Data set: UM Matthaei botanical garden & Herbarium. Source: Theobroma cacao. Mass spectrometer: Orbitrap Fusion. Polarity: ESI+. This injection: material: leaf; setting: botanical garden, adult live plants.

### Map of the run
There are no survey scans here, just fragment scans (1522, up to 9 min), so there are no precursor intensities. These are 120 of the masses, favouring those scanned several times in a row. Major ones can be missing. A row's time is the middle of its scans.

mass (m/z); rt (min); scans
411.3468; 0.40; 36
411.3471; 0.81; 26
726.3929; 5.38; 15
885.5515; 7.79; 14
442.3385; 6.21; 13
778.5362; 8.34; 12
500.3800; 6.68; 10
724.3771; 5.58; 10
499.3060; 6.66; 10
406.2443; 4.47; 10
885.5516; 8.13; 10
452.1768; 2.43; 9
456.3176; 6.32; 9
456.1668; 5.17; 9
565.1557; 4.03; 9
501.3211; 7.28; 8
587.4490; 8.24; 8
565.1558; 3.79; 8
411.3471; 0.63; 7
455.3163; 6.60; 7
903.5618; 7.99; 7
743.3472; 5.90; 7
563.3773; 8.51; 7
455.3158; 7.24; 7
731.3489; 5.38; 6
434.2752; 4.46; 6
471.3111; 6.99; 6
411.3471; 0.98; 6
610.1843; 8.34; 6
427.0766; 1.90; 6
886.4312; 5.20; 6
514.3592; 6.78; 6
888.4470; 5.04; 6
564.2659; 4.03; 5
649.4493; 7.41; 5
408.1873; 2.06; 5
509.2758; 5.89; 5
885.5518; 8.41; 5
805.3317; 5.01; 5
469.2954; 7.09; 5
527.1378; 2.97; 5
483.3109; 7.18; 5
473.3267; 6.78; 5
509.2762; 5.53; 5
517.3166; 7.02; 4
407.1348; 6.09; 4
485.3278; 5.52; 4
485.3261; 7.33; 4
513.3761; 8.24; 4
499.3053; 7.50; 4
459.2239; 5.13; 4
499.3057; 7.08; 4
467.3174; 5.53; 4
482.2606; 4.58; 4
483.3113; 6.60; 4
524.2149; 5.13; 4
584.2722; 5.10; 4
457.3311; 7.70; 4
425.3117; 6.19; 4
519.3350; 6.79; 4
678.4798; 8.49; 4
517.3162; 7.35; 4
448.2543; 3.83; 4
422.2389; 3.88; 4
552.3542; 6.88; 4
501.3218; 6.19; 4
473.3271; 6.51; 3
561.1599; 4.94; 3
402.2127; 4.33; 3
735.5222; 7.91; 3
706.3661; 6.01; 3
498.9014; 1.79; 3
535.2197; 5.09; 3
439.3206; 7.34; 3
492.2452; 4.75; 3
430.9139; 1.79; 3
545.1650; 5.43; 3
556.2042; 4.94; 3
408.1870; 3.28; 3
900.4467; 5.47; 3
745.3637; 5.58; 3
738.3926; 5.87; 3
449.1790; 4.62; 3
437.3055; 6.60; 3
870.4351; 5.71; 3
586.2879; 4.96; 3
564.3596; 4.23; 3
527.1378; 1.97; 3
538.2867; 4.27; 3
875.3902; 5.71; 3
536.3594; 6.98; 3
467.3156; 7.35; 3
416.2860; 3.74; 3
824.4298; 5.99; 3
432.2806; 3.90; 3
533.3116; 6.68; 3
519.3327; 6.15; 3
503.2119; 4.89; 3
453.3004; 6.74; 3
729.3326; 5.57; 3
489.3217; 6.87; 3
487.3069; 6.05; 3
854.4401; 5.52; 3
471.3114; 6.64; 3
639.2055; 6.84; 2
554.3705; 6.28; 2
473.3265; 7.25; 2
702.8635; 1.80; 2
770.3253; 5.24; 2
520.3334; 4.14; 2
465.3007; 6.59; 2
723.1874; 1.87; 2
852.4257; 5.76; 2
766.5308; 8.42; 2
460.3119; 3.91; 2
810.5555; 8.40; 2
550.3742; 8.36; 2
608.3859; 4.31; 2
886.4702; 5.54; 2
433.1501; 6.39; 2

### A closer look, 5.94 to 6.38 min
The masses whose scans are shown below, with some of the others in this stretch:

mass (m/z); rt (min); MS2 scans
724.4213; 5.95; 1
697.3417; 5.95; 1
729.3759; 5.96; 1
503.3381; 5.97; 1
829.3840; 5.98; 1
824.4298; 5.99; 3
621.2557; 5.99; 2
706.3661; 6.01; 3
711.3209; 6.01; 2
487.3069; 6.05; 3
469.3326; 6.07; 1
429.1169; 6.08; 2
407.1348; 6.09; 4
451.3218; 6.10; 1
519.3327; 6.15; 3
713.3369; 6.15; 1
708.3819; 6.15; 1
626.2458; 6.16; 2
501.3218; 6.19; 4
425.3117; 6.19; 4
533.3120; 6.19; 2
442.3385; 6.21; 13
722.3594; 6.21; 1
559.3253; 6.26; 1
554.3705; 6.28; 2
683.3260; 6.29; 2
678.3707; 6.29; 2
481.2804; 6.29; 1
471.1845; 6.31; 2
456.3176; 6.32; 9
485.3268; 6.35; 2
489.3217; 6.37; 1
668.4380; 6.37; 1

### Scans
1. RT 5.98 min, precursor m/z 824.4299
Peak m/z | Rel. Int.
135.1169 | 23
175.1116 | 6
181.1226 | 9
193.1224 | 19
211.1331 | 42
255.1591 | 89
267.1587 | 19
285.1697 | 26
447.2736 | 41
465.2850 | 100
Ion formula probably C38H66NO18+.
Fragment ions: 135.1169 C10H15+ | 175.1116 C12H15O+ | 181.1226 C11H17O2+ | 193.1224 C12H17O2+ | 211.1331 C12H19O3+ | 255.1591 C14H23O4+ | 267.1587 C15H23O4+ | 285.1697 C15H25O5+ | 447.2736 C26H39O6+ | 465.2850 C26H41O7+

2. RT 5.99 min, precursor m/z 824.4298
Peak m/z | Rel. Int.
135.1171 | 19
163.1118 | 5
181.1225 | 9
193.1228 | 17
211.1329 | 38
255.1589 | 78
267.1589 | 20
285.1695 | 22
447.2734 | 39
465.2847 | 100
Ion formula probably C38H66NO18+.
Fragment ions: 135.1171 C10H15+ | 163.1118 C11H15O+ | 181.1225 C11H17O2+ | 193.1228 C12H17O2+ | 211.1329 C12H19O3+ | 255.1589 C14H23O4+ | 267.1589 C15H23O4+ | 285.1695 C15H25O5+ | 447.2734 C26H39O6+ | 465.2847 C26H41O7+

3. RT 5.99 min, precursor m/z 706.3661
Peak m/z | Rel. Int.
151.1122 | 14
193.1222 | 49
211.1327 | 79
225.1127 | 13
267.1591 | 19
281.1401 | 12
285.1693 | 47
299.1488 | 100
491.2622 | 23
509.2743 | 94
Tentatively the lipid MGDG 24:5;O5 (C33H52O15, [M+NH4]+).
Fragment ions: 151.1122 C10H15O+ | 193.1222 C12H17O2+ | 211.1327 C12H19O3+ | 225.1127 C12H17O4+ | 267.1591 C15H23O4+ | 285.1693 C15H25O5+ | 299.1488 C15H23O6+ | 509.2743 C27H41O9+ (loss of C6H15NO6)

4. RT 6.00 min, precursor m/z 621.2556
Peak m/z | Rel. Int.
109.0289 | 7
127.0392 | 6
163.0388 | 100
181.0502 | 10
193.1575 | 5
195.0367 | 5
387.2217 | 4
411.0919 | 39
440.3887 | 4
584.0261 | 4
Likely formula C31H40O13 ([M+H]+, ion C31H41O13+).
Fragment ions: 109.0289 C6H5O2+ | 127.0392 C6H7O3+ | 163.0388 C9H7O3+ | 181.0502 C9H9O4+ | 411.0919 C18H19O11+

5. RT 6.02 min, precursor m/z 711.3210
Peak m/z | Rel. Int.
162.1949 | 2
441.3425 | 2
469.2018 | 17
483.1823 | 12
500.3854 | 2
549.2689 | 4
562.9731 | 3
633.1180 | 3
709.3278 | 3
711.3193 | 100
Comes out with scan 3, and the two masses fit one molecule, C33H52O15, as [M+NH4]+ there and [M+Na]+ here. The ion is then C33H52NaO15+.

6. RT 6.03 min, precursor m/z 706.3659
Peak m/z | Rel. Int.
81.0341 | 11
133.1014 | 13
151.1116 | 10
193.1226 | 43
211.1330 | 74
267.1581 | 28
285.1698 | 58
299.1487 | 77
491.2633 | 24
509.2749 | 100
Tentatively the lipid MGDG 24:5;O5 (C33H52O15, [M+NH4]+).
Fragment ions: 81.0341 C5H5O+ | 133.1014 C10H13+ | 151.1116 C10H15O+ | 193.1226 C12H17O2+ | 211.1330 C12H19O3+ | 285.1698 C15H25O5+ | 299.1487 C15H23O6+ | 509.2749 C27H41O9+ (loss of C6H15NO6)

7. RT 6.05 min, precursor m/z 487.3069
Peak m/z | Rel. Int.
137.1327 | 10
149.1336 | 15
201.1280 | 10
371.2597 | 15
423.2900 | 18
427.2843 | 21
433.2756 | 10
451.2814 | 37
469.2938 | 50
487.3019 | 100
Losses from the precursor: 3 H2O to 433.2756, CH2O2 + H2O to 423.2900. By mass alone: 137.1327 C10H17+.

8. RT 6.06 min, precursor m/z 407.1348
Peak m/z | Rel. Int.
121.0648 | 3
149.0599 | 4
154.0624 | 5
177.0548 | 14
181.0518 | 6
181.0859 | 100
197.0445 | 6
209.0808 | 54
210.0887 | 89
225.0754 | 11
Likely formula C20H22O9 ([M+H]+, ion C20H23O9+). Another ion of the same compound would help confirm this.
Fragment ions: 149.0599 C9H9O2+ | 177.0548 C10H9O3+ | 181.0859 C10H13O3+ | 197.0445 C9H9O5+ | 209.0808 C11H13O4+ (loss of C9H10O5) | 210.0887 C11H14O4+• | 225.0754 C11H13O5+ (loss of C9H10O4)

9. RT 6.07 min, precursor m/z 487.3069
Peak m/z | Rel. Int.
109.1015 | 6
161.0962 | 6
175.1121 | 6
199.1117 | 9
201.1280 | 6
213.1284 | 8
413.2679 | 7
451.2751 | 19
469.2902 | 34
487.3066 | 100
Composition C29H43O6+; not identified further. A better scan would help confirm this.
Fragment ions: 109.1015 C8H13+ | 161.0962 C11H13O+ | 175.1121 C12H15O+ | 199.1117 C14H15O+ | 201.1280 C14H17O+ | 213.1284 C15H17O+ | 413.2679 C26H37O4+ (loss of C3H6O2) | 487.3066 precursor
Ranked candidates for C29H42O6 [M+H]+: 0.10 Camphoratin D, C=C(CCC(C)C1CCC2(O)C3=C(C(=O)CC12C)C1(C)CCC(=O)C(C)C1CC3O)C(C)C(=O)O | 0.90 not listed

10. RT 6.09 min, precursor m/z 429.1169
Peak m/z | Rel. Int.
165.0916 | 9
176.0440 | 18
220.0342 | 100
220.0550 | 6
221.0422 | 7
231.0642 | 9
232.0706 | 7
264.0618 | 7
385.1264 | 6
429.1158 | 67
Elutes with scan 8, and together they fit one molecule, C20H22O9, as [M+H]+ there and [M+Na]+ here. So this ion is probably C20H22NaO9+.
Fragment ions: 165.0916 C10H13O2+ | 176.0440 C8H9NaO3+• | 220.0342 C9H9NaO5+• | 221.0422 C9H10NaO5+ | 385.1264 C19H22NaO7+ (loss of CO2) | 429.1158 precursor
Ranked candidates for C20H22O9 [M+Na]+: 0.07 COc1cc(C(=O)C(C)Oc2c(OC)cc(C(=O)O)cc2OC)cc(OC)c1O (in silico) | 0.03 COc1ccc(C(=O)C(CO)Oc2c(OC)cc(C(=O)O)cc2OC)cc1OC (in silico) | 0.90 not listed

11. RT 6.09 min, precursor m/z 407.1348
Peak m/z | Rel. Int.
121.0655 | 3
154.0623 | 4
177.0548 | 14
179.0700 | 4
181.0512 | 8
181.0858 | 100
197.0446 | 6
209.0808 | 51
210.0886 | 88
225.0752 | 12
Likely formula C20H22O9 ([M+H]+, ion C20H23O9+). Another ion of the same compound would help confirm this.
Fragment ions: 177.0548 C10H9O3+ | 181.0858 C10H13O3+ | 197.0446 C9H9O5+ | 209.0808 C11H13O4+ (loss of C9H10O5) | 210.0886 C11H14O4+• | 225.0752 C11H13O5+ (loss of C9H10O4)

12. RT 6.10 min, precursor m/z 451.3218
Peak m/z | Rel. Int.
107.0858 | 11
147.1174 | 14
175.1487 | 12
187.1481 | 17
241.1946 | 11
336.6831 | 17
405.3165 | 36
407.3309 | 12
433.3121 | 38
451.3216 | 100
Composition C30H43O3+; not identified further.
Fragment ions: 107.0858 C8H11+ | 147.1174 C11H15+ | 175.1487 C13H19+ | 187.1481 C14H19+ | 241.1946 C18H25+ | 405.3165 C29H41O+ (loss of CH2O2) | 407.3309 C29H43O+ (loss of CO2) | 451.3216 precursor
Ranked candidates: 0.06 Dysolenticin B, CC(C)=CC1C=C(C2CCC3(C)C4=CCC5C(C)(C)C(=O)CCC5(C)C4CCC23C)C(=O)O1 as [M+H]+ | 0.04 Liquidambaric lactone, CC1(C)CCC23CCC4(C)C5(C)CCC6C(C)(C)C(=O)CCC6(C)C5C5OC5C4(OC2=O)C3C1 as [M+H-H2O]+ | 0.90 not listed

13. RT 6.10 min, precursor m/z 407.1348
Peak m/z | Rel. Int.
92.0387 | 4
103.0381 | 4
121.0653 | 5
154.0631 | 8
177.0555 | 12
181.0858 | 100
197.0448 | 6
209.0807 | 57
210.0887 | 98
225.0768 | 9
Likely formula C20H22O9 ([M+H]+, ion C20H23O9+). Another ion of the same compound would help confirm this.
Fragment ions: 121.0653 C8H9O+ | 177.0555 C10H9O3+ | 181.0858 C10H13O3+ | 197.0448 C9H9O5+ | 209.0807 C11H13O4+ (loss of C9H10O5) | 210.0887 C11H14O4+• | 225.0768 C11H13O5+ (loss of C9H10O4)

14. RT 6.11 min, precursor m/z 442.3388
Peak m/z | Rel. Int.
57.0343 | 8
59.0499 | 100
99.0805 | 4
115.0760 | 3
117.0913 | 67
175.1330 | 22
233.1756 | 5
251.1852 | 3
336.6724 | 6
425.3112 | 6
[M+NH4]+ of C21H44O8, probably PPG (7), CC(O)COC(C)COC(C)COC(C)COC(C)COC(C)COC(C)CO. Likely class: Organooxygen compounds.
Fragment ions: 57.0343 C3H5O+ | 59.0499 C3H7O+ | 99.0805 C6H11O+ | 117.0913 C6H13O2+ | 175.1330 C9H19O3+ | 233.1756 C12H25O4+ | 425.3112 C21H45O8+ (loss of NH3)
Ranked candidates for C21H44O8 [M+NH4]+: 0.86 PPG (7), CC(O)COC(C)COC(C)COC(C)COC(C)COC(C)COC(C)CO | 0.03 CC(O)COCC(C)OCC(C)OCC(C)OCC(C)OCC(C)OCC(C)O | 0.11 not listed

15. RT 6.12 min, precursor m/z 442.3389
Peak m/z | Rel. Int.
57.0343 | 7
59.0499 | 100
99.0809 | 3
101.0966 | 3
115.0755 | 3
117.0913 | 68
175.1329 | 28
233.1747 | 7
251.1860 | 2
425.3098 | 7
[M+NH4]+ of C21H44O8, probably PPG (7), CC(O)COC(C)COC(C)COC(C)COC(C)COC(C)COC(C)CO. Likely class: Organooxygen compounds.
Fragment ions: 57.0343 C3H5O+ | 59.0499 C3H7O+ | 117.0913 C6H13O2+ | 175.1329 C9H19O3+ | 233.1747 C12H25O4+
Ranked candidates for C21H44O8 [M+NH4]+: 0.86 PPG (7), CC(O)COC(C)COC(C)COC(C)COC(C)COC(C)COC(C)CO | 0.03 CC(O)COCC(C)OCC(C)OCC(C)OCC(C)OCC(C)OCC(C)O | 0.11 not listed

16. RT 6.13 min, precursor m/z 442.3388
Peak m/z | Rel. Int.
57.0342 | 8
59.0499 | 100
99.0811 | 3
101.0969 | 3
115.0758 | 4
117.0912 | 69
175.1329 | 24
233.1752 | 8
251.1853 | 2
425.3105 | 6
[M+NH4]+ of C21H44O8, probably PPG (7), CC(O)COC(C)COC(C)COC(C)COC(C)COC(C)COC(C)CO. Likely class: Organooxygen compounds.
Fragment ions: 57.0342 C3H5O+ | 59.0499 C3H7O+ | 115.0758 C6H11O2+ | 117.0912 C6H13O2+ | 175.1329 C9H19O3+ | 233.1752 C12H25O4+ | 425.3105 C21H45O8+ (loss of NH3)
Ranked candidates for C21H44O8 [M+NH4]+: 0.86 PPG (7), CC(O)COC(C)COC(C)COC(C)COC(C)COC(C)COC(C)CO | 0.03 CC(O)COCC(C)OCC(C)OCC(C)OCC(C)OCC(C)OCC(C)O | 0.11 not listed

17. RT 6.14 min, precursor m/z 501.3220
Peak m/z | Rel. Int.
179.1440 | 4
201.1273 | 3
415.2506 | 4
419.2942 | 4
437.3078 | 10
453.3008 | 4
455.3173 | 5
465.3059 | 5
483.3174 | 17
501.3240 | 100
Composition C30H45O6+; not identified further. A better scan would help confirm this.

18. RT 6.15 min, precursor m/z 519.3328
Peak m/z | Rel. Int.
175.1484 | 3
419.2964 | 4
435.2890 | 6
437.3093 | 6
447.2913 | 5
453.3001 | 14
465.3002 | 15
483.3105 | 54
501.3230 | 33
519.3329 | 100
Composition C30H47O7+; not identified further.
Fragment ions: 175.1484 C13H19+ | 435.2890 C29H39O3+ | 447.2913 C30H39O3+ | 453.3001 C29H41O4+ | 465.3002 C30H41O4+ (loss of 3 H2O) | 483.3105 C30H43O5+ (loss of 2 H2O) | 501.3230 C30H45O6+ (loss of H2O) | 519.3329 precursor

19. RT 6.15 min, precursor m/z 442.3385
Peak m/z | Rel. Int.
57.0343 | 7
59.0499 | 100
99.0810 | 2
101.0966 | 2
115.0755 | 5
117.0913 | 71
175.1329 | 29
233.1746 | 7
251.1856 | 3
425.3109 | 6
[M+NH4]+ of C21H44O8, probably PPG (7), CC(O)COC(C)COC(C)COC(C)COC(C)COC(C)COC(C)CO.
Fragment ions: 57.0343 C3H5O+ | 59.0499 C3H7O+ | 115.0755 C6H11O2+ | 117.0913 C6H13O2+ | 175.1329 C9H19O3+ | 233.1746 C12H25O4+ | 425.3109 C21H45O8+ (loss of NH3)
Ranked candidates for C21H44O8 [M+NH4]+: 0.86 PPG (7), CC(O)COC(C)COC(C)COC(C)COC(C)COC(C)COC(C)CO | 0.03 CC(O)COCC(C)OCC(C)OCC(C)OCC(C)OCC(C)OCC(C)O | 0.11 not listed

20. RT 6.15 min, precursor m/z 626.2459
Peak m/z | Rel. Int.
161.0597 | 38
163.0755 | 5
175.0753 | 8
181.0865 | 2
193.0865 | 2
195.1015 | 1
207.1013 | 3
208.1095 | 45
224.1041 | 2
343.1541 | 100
Ion formula probably C29H40NO14+.
Fragment ions: 161.0597 C10H9O2+ | 163.0755 C10H11O2+ | 175.0753 C11H11O2+ | 208.1095 C12H16O3+• | 343.1541 C20H23O5+

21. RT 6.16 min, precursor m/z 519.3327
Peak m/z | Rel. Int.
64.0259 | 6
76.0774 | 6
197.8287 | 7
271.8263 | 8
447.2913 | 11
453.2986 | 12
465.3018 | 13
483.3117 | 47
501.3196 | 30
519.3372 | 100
Losses from the precursor: 2 H2O to 483.3117, 3 H2O to 465.3018.

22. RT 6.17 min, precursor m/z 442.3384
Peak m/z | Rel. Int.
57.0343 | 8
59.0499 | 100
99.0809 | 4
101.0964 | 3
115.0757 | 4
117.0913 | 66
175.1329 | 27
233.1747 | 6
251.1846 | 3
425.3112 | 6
[M+NH4]+ of C21H44O8, probably PPG (7), CC(O)COC(C)COC(C)COC(C)COC(C)COC(C)COC(C)CO. Likely class: Organooxygen compounds.
Fragment ions: 57.0343 C3H5O+ | 59.0499 C3H7O+ | 117.0913 C6H13O2+ | 175.1329 C9H19O3+ | 233.1747 C12H25O4+ | 425.3112 C21H45O8+ (loss of NH3)
Ranked candidates for C21H44O8 [M+NH4]+: 0.86 PPG (7), CC(O)COC(C)COC(C)COC(C)COC(C)COC(C)COC(C)CO | 0.03 CC(O)COCC(C)OCC(C)OCC(C)OCC(C)OCC(C)OCC(C)O | 0.11 not listed

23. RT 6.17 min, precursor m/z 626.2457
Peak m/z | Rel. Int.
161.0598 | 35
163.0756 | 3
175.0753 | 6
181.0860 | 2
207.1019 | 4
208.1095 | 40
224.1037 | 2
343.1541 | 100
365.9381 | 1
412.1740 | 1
Ion formula probably C29H40NO14+.
Fragment ions: 161.0598 C10H9O2+ | 175.0753 C11H11O2+ | 208.1095 C12H16O3+• | 343.1541 C20H23O5+

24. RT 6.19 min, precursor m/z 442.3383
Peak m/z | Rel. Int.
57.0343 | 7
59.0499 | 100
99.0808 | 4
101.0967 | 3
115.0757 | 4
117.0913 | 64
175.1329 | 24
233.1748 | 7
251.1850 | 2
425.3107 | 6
[M+NH4]+ of C21H44O8, probably PPG (7), CC(O)COC(C)COC(C)COC(C)COC(C)COC(C)COC(C)CO. Likely class: Organooxygen compounds.
Fragment ions: 57.0343 C3H5O+ | 59.0499 C3H7O+ | 115.0757 C6H11O2+ | 117.0913 C6H13O2+ | 175.1329 C9H19O3+ | 233.1748 C12H25O4+ | 425.3107 C21H45O8+ (loss of NH3)
Ranked candidates for C21H44O8 [M+NH4]+: 0.86 PPG (7), CC(O)COC(C)COC(C)COC(C)COC(C)COC(C)COC(C)CO | 0.03 CC(O)COCC(C)OCC(C)OCC(C)OCC(C)OCC(C)OCC(C)O | 0.11 not listed

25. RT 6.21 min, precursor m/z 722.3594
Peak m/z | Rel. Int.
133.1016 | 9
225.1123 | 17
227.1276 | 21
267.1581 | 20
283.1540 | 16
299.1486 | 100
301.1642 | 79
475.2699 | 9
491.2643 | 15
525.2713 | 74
Ion formula probably C31H57NNaO16+. Another ion of the same compound would help confirm this.
Fragment ions: 133.1016 C10H13+ | 225.1123 C12H17O4+ | 227.1276 C12H19O4+ | 283.1540 C15H23O5+ | 299.1486 C15H23O6+ | 301.1642 C15H25O6+

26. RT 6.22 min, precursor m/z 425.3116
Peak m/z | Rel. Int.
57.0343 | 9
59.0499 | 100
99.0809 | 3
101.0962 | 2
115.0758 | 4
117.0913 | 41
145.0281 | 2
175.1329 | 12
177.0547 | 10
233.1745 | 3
Elutes with scan 14, and the two masses fit one molecule, C21H44O8, as [M+NH4]+ there and [M+H]+ here. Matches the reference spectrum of PPG (7). Formula C21H44O8, ion [M+H]+, structure C(C)(CO)OCC(C)OCC(C)OCC(C)OCC(C)OCC(C)OCC(C)O.
Fragment ions: 57.0343 C3H5O+ | 59.0499 C3H7O+ | 99.0809 C6H11O+ | 115.0758 C6H11O2+ | 117.0913 C6H13O2+ | 175.1329 C9H19O3+ | 233.1745 C12H25O4+ (loss of C9H20O4)

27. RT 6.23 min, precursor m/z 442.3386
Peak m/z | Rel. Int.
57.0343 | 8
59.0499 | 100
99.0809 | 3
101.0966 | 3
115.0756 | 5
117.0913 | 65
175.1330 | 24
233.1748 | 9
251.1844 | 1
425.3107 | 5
[M+NH4]+ of C21H44O8, probably PPG (7), CC(O)COC(C)COC(C)COC(C)COC(C)COC(C)COC(C)CO. Likely class: Organooxygen compounds.
Fragment ions: 57.0343 C3H5O+ | 59.0499 C3H7O+ | 115.0756 C6H11O2+ | 117.0913 C6H13O2+ | 175.1330 C9H19O3+ | 233.1748 C12H25O4+ | 425.3107 C21H45O8+ (loss of NH3)
Ranked candidates for C21H44O8 [M+NH4]+: 0.86 PPG (7), CC(O)COC(C)COC(C)COC(C)COC(C)COC(C)COC(C)CO | 0.03 CC(O)COCC(C)OCC(C)OCC(C)OCC(C)OCC(C)OCC(C)O | 0.11 not listed

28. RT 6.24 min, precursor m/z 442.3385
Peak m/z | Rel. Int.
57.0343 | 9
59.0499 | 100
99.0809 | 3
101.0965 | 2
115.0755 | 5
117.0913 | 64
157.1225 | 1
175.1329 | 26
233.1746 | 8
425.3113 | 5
[M+NH4]+ of C21H44O8, probably PPG (7), CC(O)COC(C)COC(C)COC(C)COC(C)COC(C)COC(C)CO.
Fragment ions: 57.0343 C3H5O+ | 59.0499 C3H7O+ | 115.0755 C6H11O2+ | 117.0913 C6H13O2+ | 175.1329 C9H19O3+ | 233.1746 C12H25O4+ | 425.3113 C21H45O8+ (loss of NH3)
Ranked candidates for C21H44O8 [M+NH4]+: 0.86 PPG (7), CC(O)COC(C)COC(C)COC(C)COC(C)COC(C)COC(C)CO | 0.03 CC(O)COCC(C)OCC(C)OCC(C)OCC(C)OCC(C)OCC(C)O | 0.11 not listed

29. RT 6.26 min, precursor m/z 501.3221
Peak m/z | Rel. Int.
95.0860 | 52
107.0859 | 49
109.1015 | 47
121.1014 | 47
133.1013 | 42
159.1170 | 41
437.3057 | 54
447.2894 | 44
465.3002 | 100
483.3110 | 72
Composition C30H45O6+; not identified further.
Fragment ions: 95.0860 C7H11+ | 107.0859 C8H11+ | 109.1015 C8H13+ | 121.1014 C9H13+ | 133.1013 C10H13+ | 159.1170 C12H15+ | 437.3057 C29H41O3+ (loss of CH2O2 + H2O) | 447.2894 C30H39O3+ (loss of 3 H2O) | 465.3002 C30H41O4+ (loss of 2 H2O) | 483.3110 C30H43O5+ (loss of H2O)

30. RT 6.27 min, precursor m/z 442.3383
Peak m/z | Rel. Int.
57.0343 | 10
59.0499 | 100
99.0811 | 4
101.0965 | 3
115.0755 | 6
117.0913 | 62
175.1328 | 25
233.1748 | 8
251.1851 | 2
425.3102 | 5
[M+NH4]+ of C21H44O8, probably PPG (7), CC(O)COC(C)COC(C)COC(C)COC(C)COC(C)COC(C)CO. Likely class: Organooxygen compounds.
Fragment ions: 57.0343 C3H5O+ | 59.0499 C3H7O+ | 99.0811 C6H11O+ | 115.0755 C6H11O2+ | 117.0913 C6H13O2+ | 175.1328 C9H19O3+ | 233.1748 C12H25O4+ | 425.3102 C21H45O8+ (loss of NH3)
Ranked candidates for C21H44O8 [M+NH4]+: 0.86 PPG (7), CC(O)COC(C)COC(C)COC(C)COC(C)COC(C)COC(C)CO | 0.03 CC(O)COCC(C)OCC(C)OCC(C)OCC(C)OCC(C)OCC(C)O | 0.11 not listed

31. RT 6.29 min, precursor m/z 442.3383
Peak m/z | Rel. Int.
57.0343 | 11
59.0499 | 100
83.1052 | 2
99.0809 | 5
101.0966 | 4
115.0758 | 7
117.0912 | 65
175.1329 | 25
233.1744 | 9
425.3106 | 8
[M+NH4]+ of C21H44O8, probably PPG (7), CC(O)COC(C)COC(C)COC(C)COC(C)COC(C)COC(C)CO. Likely class: Organooxygen compounds.
Fragment ions: 57.0343 C3H5O+ | 59.0499 C3H7O+ | 99.0809 C6H11O+ | 115.0758 C6H11O2+ | 117.0912 C6H13O2+ | 175.1329 C9H19O3+ | 233.1744 C12H25O4+ | 425.3106 C21H45O8+ (loss of NH3)
Ranked candidates for C21H44O8 [M+NH4]+: 0.86 PPG (7), CC(O)COC(C)COC(C)COC(C)COC(C)COC(C)COC(C)CO | 0.03 CC(O)COCC(C)OCC(C)OCC(C)OCC(C)OCC(C)OCC(C)O | 0.11 not listed

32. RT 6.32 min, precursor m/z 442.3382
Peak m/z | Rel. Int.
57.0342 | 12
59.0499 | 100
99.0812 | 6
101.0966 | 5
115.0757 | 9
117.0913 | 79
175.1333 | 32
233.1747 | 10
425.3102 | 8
[M+NH4]+ of C21H44O8, probably PPG (7), CC(O)COC(C)COC(C)COC(C)COC(C)COC(C)COC(C)CO. Likely class: Organooxygen compounds.
Fragment ions: 57.0342 C3H5O+ | 59.0499 C3H7O+ | 99.0812 C6H11O+ | 101.0966 C6H13O+ | 115.0757 C6H11O2+ | 117.0913 C6H13O2+ | 175.1333 C9H19O3+ | 233.1747 C12H25O4+ | 425.3102 C21H45O8+ (loss of NH3)
Ranked candidates for C21H44O8 [M+NH4]+: 0.86 PPG (7), CC(O)COC(C)COC(C)COC(C)COC(C)COC(C)COC(C)CO | 0.03 CC(O)COCC(C)OCC(C)OCC(C)OCC(C)OCC(C)OCC(C)O | 0.11 not listed

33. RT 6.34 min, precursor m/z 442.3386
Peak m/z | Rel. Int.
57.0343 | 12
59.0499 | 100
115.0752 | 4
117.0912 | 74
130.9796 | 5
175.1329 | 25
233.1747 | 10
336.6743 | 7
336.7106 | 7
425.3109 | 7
[M+NH4]+ of C21H44O8, probably PPG (7), CC(O)COC(C)COC(C)COC(C)COC(C)COC(C)COC(C)CO. Likely class: Organooxygen compounds.
Fragment ions: 57.0343 C3H5O+ | 59.0499 C3H7O+ | 115.0752 C6H11O2+ | 117.0912 C6H13O2+ | 175.1329 C9H19O3+ | 233.1747 C12H25O4+ | 425.3109 C21H45O8+ (loss of NH3)
Ranked candidates for C21H44O8 [M+NH4]+: 0.85 PPG (7), CC(O)COC(C)COC(C)COC(C)COC(C)COC(C)COC(C)CO | 0.03 CC(O)COCC(C)OCC(C)OCC(C)OCC(C)OCC(C)OCC(C)O | 0.12 not listed

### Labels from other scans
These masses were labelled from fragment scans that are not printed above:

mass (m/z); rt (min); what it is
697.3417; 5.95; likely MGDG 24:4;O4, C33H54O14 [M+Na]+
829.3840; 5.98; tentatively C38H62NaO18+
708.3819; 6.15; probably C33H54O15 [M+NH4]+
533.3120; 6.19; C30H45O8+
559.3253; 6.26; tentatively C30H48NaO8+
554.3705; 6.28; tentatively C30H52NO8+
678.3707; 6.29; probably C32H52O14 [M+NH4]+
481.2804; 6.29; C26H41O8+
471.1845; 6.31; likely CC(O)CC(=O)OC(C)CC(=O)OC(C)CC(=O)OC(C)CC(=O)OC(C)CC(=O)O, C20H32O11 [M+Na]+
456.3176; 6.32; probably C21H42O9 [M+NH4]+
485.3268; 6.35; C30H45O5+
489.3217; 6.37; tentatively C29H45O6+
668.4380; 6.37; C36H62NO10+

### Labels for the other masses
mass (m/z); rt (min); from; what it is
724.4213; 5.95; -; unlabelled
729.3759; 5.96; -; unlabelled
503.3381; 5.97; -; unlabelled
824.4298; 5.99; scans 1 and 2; tentatively C38H66NO18+
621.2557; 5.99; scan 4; probably C31H40O13 [M+H]+
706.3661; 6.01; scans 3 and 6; tentatively MGDG 24:5;O5, C33H52O15 [M+NH4]+
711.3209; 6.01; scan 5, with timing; probably [M+Na]+ of the molecule that gives 706.3661 (tentatively MGDG 24:5;O5)
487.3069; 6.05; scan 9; probably C29H43O6+
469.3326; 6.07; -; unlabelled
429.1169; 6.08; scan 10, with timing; probably [M+Na]+ of the molecule that gives 407.1348 (C20H22O9)
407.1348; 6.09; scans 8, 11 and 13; probably C20H22O9 [M+H]+
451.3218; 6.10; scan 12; C30H43O3+
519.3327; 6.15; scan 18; C30H47O7+
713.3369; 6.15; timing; probably [M+Na]+ of the molecule that gives 708.3819 (C33H54O15)
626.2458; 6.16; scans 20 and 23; tentatively C29H40NO14+
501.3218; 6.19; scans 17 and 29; probably C30H45O6+
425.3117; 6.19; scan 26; putatively PPG (7), C21H44O8 [M+H]+, usually a lab contaminant
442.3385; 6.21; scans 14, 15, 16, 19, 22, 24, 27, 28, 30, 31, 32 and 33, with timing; probably [M+NH4]+ of the molecule that gives 425.3117 (putatively PPG (7)), usually a lab contaminant
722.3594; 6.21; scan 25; tentatively C31H57NNaO16+
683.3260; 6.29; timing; probably [M+Na]+ of the molecule that gives 678.3707 (C32H52O14)

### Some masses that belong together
- At 6.01 min, 2 masses probably come from one molecule, tentatively MGDG 24:5;O5 (C33H52O15): 706.3661 [M+NH4]+ and 711.3209 [M+Na]+.
- At 6.09 min, 2 masses probably come from one molecule, C20H22O9: 407.1348 [M+H]+ and 429.1169 [M+Na]+.
- At 6.15 min, 2 masses probably come from one molecule, C33H54O15: 708.3819 [M+NH4]+ and 713.3369 [M+Na]+.
- At 6.19 min, 2 masses probably come from one molecule, putatively PPG (7) (C21H44O8), usually a lab contaminant: 425.3117 [M+H]+ and 442.3385 [M+NH4]+.
- At 6.29 min, 2 masses probably come from one molecule, C32H52O14: 678.3707 [M+NH4]+ and 683.3260 [M+Na]+.